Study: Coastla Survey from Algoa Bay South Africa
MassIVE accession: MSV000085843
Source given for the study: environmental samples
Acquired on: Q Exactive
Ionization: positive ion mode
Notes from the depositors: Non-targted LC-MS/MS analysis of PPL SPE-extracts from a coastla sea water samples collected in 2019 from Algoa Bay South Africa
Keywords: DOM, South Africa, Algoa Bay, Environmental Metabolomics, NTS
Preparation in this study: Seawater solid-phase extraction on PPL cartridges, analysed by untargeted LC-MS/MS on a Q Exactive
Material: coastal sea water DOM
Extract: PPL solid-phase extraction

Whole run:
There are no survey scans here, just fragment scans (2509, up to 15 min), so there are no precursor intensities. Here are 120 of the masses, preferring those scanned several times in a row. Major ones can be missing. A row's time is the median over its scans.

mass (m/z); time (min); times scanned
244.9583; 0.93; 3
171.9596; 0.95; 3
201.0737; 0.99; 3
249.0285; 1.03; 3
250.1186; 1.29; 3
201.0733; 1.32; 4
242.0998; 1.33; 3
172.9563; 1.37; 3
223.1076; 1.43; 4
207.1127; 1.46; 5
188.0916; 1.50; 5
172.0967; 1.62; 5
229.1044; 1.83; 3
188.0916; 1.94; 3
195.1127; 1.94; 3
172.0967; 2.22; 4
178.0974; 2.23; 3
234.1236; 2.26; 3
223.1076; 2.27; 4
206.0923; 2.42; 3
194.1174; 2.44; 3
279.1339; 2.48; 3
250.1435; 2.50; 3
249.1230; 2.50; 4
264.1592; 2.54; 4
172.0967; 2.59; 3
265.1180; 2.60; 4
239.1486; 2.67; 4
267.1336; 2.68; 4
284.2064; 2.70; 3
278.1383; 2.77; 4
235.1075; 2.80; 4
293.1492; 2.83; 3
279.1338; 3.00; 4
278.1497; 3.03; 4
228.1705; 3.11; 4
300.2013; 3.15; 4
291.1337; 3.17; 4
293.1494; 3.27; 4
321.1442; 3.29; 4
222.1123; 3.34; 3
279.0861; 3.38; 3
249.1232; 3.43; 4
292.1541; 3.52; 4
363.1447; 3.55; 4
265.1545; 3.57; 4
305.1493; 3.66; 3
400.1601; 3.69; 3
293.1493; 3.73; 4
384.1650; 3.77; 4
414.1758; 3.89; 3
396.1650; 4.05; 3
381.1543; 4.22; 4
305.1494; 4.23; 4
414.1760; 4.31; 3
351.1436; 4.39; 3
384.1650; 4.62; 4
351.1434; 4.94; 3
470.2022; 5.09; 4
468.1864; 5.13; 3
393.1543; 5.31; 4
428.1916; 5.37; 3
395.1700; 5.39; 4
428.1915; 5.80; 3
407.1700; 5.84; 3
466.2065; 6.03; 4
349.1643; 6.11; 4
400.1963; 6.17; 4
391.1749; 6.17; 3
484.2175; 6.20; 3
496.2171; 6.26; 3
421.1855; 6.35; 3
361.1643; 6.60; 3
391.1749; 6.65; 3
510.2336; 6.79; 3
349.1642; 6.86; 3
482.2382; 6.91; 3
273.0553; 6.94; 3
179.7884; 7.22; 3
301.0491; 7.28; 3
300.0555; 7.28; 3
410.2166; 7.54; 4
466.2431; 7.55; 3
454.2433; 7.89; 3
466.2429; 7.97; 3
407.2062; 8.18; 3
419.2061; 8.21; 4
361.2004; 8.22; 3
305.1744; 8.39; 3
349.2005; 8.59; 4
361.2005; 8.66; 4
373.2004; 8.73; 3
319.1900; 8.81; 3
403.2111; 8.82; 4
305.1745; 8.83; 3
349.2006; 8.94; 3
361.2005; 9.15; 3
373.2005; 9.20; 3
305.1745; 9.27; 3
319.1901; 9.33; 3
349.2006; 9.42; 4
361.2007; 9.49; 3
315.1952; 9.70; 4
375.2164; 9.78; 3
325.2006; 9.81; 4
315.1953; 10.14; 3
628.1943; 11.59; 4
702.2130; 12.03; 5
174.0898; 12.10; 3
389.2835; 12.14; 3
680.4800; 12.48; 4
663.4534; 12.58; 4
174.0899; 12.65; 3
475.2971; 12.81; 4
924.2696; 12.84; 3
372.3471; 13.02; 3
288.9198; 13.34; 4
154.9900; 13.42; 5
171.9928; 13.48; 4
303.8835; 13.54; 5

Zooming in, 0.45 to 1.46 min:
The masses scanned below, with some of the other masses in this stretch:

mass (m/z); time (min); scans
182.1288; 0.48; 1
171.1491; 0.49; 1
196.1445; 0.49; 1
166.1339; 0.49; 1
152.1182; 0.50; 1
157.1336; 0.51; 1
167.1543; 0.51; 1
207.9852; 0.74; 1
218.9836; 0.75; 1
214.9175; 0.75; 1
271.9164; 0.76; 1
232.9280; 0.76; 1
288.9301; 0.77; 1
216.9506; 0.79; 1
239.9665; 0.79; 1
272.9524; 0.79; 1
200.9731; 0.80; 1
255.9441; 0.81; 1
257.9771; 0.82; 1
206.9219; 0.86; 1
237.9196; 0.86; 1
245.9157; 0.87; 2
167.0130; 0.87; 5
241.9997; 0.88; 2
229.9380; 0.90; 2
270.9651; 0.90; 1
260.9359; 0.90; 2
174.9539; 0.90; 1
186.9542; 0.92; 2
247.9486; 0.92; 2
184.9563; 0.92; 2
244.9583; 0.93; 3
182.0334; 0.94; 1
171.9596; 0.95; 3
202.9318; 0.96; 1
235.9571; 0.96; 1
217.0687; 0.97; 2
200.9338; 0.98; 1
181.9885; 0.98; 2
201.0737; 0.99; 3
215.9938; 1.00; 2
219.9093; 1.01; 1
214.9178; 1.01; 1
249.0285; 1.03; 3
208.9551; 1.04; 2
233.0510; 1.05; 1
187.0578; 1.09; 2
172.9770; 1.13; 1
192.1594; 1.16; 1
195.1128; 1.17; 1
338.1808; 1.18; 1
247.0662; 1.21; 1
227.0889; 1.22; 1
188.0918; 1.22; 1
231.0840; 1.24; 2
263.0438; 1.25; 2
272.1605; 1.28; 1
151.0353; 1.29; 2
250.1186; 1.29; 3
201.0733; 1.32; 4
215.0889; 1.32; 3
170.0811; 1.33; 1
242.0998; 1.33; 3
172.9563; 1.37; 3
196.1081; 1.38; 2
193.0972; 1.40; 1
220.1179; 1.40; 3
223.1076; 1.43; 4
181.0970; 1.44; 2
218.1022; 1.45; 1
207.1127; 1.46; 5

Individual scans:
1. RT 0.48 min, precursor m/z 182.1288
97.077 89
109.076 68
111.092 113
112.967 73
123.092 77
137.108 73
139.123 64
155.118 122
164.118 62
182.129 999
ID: Likely formula C9H15N3O ([M+H]+, ion C9H16N3O+). Confidence 0.78.
Fragment ions: 182.129: precursor | 164.118: C9H14N3+ | 155.118: C8H15N2O+ | 139.123: C8H15N2+ | 137.108: C8H13N2+ | 111.092: C6H11N2+ | 109.076: C6H9N2+ | 97.077: C5H9N2+

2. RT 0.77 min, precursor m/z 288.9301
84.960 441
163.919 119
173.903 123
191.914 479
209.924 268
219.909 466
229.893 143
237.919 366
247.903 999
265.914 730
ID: Reads as inorganic or metal-containing ion. Confidence 0.80.

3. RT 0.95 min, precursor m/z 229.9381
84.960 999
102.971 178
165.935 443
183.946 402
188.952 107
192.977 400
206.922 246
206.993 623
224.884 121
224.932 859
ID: Reads as inorganic or metal-containing ion. Confidence 0.80.

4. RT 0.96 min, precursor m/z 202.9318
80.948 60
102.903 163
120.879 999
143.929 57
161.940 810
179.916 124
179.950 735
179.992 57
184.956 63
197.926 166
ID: Reads as inorganic or metal-containing ion. Confidence 0.80.

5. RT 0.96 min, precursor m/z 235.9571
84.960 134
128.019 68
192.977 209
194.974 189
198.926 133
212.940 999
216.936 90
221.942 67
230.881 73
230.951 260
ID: Reads as inorganic or metal-containing ion. Confidence 0.80.

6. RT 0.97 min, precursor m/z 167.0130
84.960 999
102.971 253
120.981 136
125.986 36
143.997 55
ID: Reads as inorganic or metal-containing ion. Confidence 0.80.

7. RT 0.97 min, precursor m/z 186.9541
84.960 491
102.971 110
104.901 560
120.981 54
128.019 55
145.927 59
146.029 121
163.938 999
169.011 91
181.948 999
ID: Reads as inorganic or metal-containing ion. Confidence 0.80.

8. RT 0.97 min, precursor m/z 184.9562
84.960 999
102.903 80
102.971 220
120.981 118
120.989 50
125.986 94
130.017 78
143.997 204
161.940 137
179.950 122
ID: Reads as inorganic or metal-containing ion. Confidence 0.80.

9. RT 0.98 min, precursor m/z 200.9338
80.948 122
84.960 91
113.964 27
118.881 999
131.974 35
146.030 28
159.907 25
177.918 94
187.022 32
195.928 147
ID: Reads as inorganic or metal-containing ion. Confidence 0.80.

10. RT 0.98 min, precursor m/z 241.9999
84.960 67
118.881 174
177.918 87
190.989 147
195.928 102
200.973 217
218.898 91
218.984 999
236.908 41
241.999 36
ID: Reads as inorganic or metal-containing ion. Confidence 0.80.

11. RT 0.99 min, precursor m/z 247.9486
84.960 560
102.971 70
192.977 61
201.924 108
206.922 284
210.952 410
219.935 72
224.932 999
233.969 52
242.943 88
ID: Reads as inorganic or metal-containing ion. Confidence 0.80.

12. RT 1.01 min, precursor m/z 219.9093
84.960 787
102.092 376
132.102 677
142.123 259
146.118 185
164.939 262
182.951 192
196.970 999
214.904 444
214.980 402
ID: Reads as inorganic or metal-containing ion. Confidence 0.80.

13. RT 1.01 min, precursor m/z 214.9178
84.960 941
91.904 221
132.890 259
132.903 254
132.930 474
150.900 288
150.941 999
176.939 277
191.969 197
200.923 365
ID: Reads as inorganic or metal-containing ion. Confidence 0.65.

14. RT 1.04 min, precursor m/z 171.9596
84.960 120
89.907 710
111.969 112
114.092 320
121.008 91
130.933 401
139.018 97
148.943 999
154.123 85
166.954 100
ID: Reads as inorganic or metal-containing ion. Confidence 0.80.

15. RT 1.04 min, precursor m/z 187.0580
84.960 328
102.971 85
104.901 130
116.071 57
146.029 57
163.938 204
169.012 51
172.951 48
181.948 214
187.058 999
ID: Tentative composition C6H12NaO5+. A better scan would help confirm this.

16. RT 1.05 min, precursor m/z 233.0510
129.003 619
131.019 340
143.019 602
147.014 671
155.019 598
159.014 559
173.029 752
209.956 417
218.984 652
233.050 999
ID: Losses from the precursor: C2H4O2 to 173.029.

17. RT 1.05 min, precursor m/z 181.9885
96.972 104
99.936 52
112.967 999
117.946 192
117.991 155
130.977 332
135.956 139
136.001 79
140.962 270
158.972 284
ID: Reads as inorganic or metal-containing ion. Confidence 0.80.

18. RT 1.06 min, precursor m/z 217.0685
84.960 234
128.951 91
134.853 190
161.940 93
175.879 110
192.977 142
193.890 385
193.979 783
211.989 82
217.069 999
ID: Reads as inorganic or metal-containing ion. A better scan would help confirm this. Confidence 0.78.

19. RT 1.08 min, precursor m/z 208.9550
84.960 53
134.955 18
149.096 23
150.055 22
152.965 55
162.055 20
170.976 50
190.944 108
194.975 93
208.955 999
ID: Reads as inorganic or metal-containing ion. A better scan would help confirm this. Confidence 0.78.

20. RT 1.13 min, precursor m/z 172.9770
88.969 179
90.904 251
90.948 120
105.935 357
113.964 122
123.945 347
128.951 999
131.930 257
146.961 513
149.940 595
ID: Reads as inorganic or metal-containing ion. Confidence 0.80.

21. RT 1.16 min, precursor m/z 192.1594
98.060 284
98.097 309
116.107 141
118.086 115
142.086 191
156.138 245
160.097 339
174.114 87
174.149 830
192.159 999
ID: Likely formula C9H21NO3 ([M+H]+, ion C9H22NO3+). Confidence 0.96.
Fragment ions: 192.159: precursor | 174.149: C9H20NO2+ | 156.138: C9H18NO+ | 118.086: C5H12NO2+ | 116.107: C6H14NO+ | 98.097: C6H12N+ | 98.060: C5H8NO+
Structure candidates for C9H21NO3 [M+H]+, most likely first: Triisopropanolamine, CC(O)CN(CC(C)O)CC(C)O: 13% | none of these: 87%

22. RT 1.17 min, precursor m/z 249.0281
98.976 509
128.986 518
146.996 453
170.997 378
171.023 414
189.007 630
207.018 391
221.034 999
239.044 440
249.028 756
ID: Likely calcium adduct ion: CaC7H13O7+. Confidence 0.73.

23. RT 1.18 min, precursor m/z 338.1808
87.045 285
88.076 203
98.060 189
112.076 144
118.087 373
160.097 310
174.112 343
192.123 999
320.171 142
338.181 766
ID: Composition C14H28NO8+; not identified further. Confidence 0.99.
Fragment ions: 338.181: precursor | 320.171: C14H26NO7+ | 192.123: C8H18NO4+ | 174.112: C8H16NO3+ | 160.097: C7H14NO3+ | 118.087: C5H12NO2+ | 112.076: C6H10NO+ | 98.060: C5H8NO+ | 88.076: C4H10NO+ | 87.045: C4H7O2+

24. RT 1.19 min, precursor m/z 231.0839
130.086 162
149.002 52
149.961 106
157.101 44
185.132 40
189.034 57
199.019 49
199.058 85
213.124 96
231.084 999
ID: Tentative composition C8H16NaO6+. The call may need more than this one scan.

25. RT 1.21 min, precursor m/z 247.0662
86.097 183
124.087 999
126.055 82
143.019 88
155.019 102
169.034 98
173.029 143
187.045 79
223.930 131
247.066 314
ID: No annotation.

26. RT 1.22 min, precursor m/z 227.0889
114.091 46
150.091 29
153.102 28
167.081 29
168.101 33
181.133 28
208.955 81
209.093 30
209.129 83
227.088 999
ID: Small ions: 167.081 C8H11N2O2+.

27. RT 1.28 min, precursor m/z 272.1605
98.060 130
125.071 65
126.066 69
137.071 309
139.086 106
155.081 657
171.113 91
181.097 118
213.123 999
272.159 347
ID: Tentative composition C12H22N3O4+. Confidence 0.82.
Fragment ions: 272.159: precursor | 213.123: C10H17N2O3+ | 181.097: C9H13N2O2+ | 171.113: C8H15N2O2+ | 155.081: C7H11N2O2+ | 139.086: C7H11N2O+ | 137.071: C7H9N2O+ | 126.066: C5H8N3O+ | 125.071: C6H9N2O+ | 98.060: C5H8NO+

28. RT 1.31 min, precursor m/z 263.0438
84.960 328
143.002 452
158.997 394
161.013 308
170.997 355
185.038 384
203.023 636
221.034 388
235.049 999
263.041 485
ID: Losses from the precursor: CO to 235.049, C2H2O to 221.034, C2H4O2 to 203.023.

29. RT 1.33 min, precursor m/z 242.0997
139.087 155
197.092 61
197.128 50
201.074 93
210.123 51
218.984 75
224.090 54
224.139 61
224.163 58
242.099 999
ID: Losses from the precursor: H2O to 224.090. Small ions: 139.087 C7H11N2O+.

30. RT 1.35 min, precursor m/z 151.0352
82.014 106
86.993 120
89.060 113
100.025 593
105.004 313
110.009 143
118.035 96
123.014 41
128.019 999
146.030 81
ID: Likely magnesium adduct ion: MgC5H7N2O2+. Confidence 0.79.

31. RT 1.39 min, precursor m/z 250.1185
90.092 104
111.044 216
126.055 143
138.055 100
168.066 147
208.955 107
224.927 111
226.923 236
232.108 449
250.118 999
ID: Tentative composition C12H16N3O3+. Confidence 0.77.
Fragment ions: 250.118: precursor | 232.108: C12H14N3O2+ | 168.066: C8H10NO3+ | 138.055: C7H8NO2+ | 126.055: C6H8NO2+ | 111.044: C6H7O2+ | 90.092: C4H12NO+

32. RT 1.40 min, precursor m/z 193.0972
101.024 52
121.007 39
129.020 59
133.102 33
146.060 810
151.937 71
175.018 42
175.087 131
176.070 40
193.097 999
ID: Tentatively 3-[2-(hydroxyamino)ethyl]-1H-indol-5-ol, ONCCc1c[nH]c2ccc(O)cc12 (C10H12N2O2, [M+H]+). Confidence 0.58.
Fragment ions: 193.097: precursor | 176.070: C10H10NO2+ | 175.087: C10H11N2O+ | 146.060: C9H8NO+
Structure candidates for C10H12N2O2 [M+H]+, most likely first: 3-[2-(hydroxyamino)ethyl]-1H-indol-5-ol, ONCCc1c[nH]c2ccc(O)cc12: 58% | O=c1cccc2n1CC1CC2CNO1 (in silico): 3% | none of these: 39%

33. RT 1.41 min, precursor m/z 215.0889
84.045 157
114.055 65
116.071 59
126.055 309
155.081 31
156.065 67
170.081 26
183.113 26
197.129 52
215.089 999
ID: Tentative composition C8H16NaO5+. A better scan would help confirm this.

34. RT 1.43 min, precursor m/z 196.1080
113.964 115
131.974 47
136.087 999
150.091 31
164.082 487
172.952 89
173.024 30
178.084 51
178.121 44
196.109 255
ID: Likely formula C9H13N3O2 ([M+H]+, ion C9H14N3O2+). Confidence 0.76.
Fragment ions: 196.109: precursor | 164.082: C8H10N3O+ | 136.087: C7H10N3+
Structure candidates for C9H13N3O2 [M+H]+, most likely first: N-(4,6-dimethylpyrimidin-2-yl)-2-methoxyacetamide, COCC(=O)Nc1nc(C)cc(C)n1: 10% | none of these: 90%

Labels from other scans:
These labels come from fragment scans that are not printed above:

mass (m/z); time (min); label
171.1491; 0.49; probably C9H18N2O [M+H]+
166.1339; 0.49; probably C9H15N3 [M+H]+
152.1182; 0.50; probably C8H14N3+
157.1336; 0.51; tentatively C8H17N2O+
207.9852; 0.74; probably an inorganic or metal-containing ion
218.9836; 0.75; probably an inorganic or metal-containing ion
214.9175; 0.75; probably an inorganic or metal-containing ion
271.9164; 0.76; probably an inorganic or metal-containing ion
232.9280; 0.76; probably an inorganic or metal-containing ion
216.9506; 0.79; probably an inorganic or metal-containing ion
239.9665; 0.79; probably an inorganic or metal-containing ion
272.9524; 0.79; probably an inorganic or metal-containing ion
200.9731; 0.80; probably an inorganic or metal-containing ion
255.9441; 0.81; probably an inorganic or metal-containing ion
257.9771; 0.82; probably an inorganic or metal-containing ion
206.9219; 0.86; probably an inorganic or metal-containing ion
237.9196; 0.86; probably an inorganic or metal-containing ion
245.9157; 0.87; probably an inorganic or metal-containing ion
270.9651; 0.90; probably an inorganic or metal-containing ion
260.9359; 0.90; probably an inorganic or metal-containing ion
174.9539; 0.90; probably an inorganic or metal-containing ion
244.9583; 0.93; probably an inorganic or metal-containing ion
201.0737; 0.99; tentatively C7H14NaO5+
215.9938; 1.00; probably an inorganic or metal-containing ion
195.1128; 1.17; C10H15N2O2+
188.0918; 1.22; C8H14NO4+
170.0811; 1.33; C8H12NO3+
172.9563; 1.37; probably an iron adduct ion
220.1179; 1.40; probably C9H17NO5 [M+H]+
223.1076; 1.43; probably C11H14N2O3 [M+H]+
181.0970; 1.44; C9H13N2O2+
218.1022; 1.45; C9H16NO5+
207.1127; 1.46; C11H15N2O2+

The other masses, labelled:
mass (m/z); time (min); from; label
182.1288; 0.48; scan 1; probably C9H15N3O [M+H]+
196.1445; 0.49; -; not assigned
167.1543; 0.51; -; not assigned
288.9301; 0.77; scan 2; probably an inorganic or metal-containing ion
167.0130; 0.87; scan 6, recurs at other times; probably an inorganic or metal-containing ion (perhaps background, or a peak's tail)
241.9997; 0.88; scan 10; probably an inorganic or metal-containing ion
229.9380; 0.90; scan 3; probably an inorganic or metal-containing ion
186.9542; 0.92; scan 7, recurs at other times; probably an inorganic or metal-containing ion (perhaps background, or a peak's tail)
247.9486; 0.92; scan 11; probably an inorganic or metal-containing ion
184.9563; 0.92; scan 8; probably an inorganic or metal-containing ion
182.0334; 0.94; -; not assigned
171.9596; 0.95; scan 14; probably an inorganic or metal-containing ion
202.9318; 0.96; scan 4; probably an inorganic or metal-containing ion
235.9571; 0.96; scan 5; probably an inorganic or metal-containing ion
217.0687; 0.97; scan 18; probably an inorganic or metal-containing ion
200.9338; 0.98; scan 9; probably an inorganic or metal-containing ion
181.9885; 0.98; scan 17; probably an inorganic or metal-containing ion
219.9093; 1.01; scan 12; probably an inorganic or metal-containing ion
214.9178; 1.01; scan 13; probably an inorganic or metal-containing ion
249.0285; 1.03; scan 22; probably a calcium adduct ion
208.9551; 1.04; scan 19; probably an inorganic or metal-containing ion
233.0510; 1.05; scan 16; not assigned
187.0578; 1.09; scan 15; tentatively C6H12NaO5+
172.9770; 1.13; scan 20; probably an inorganic or metal-containing ion
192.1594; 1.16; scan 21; probably C9H21NO3 [M+H]+
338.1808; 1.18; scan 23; C14H28NO8+
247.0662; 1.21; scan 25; not assigned
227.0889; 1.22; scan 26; not assigned
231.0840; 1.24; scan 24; tentatively C8H16NaO6+
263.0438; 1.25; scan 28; not assigned
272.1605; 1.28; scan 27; tentatively C12H22N3O4+
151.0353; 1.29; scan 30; probably a magnesium adduct ion
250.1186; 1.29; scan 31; tentatively C12H16N3O3+
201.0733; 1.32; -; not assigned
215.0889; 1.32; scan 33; tentatively C8H16NaO5+
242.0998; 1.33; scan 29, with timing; probably [M+Na]+ of the molecule that gives 220.1179 (C9H17NO5)
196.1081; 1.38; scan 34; probably C9H13N3O2 [M+H]+
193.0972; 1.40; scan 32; tentatively 3-[2-(hydroxyamino)ethyl]-1H-indol-5-ol, C10H12N2O2 [M+H]+

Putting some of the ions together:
- At 1.40 min, 2 masses probably come from one molecule, C9H17NO5: 220.1179 [M+H]+ and 242.0998 [M+Na]+.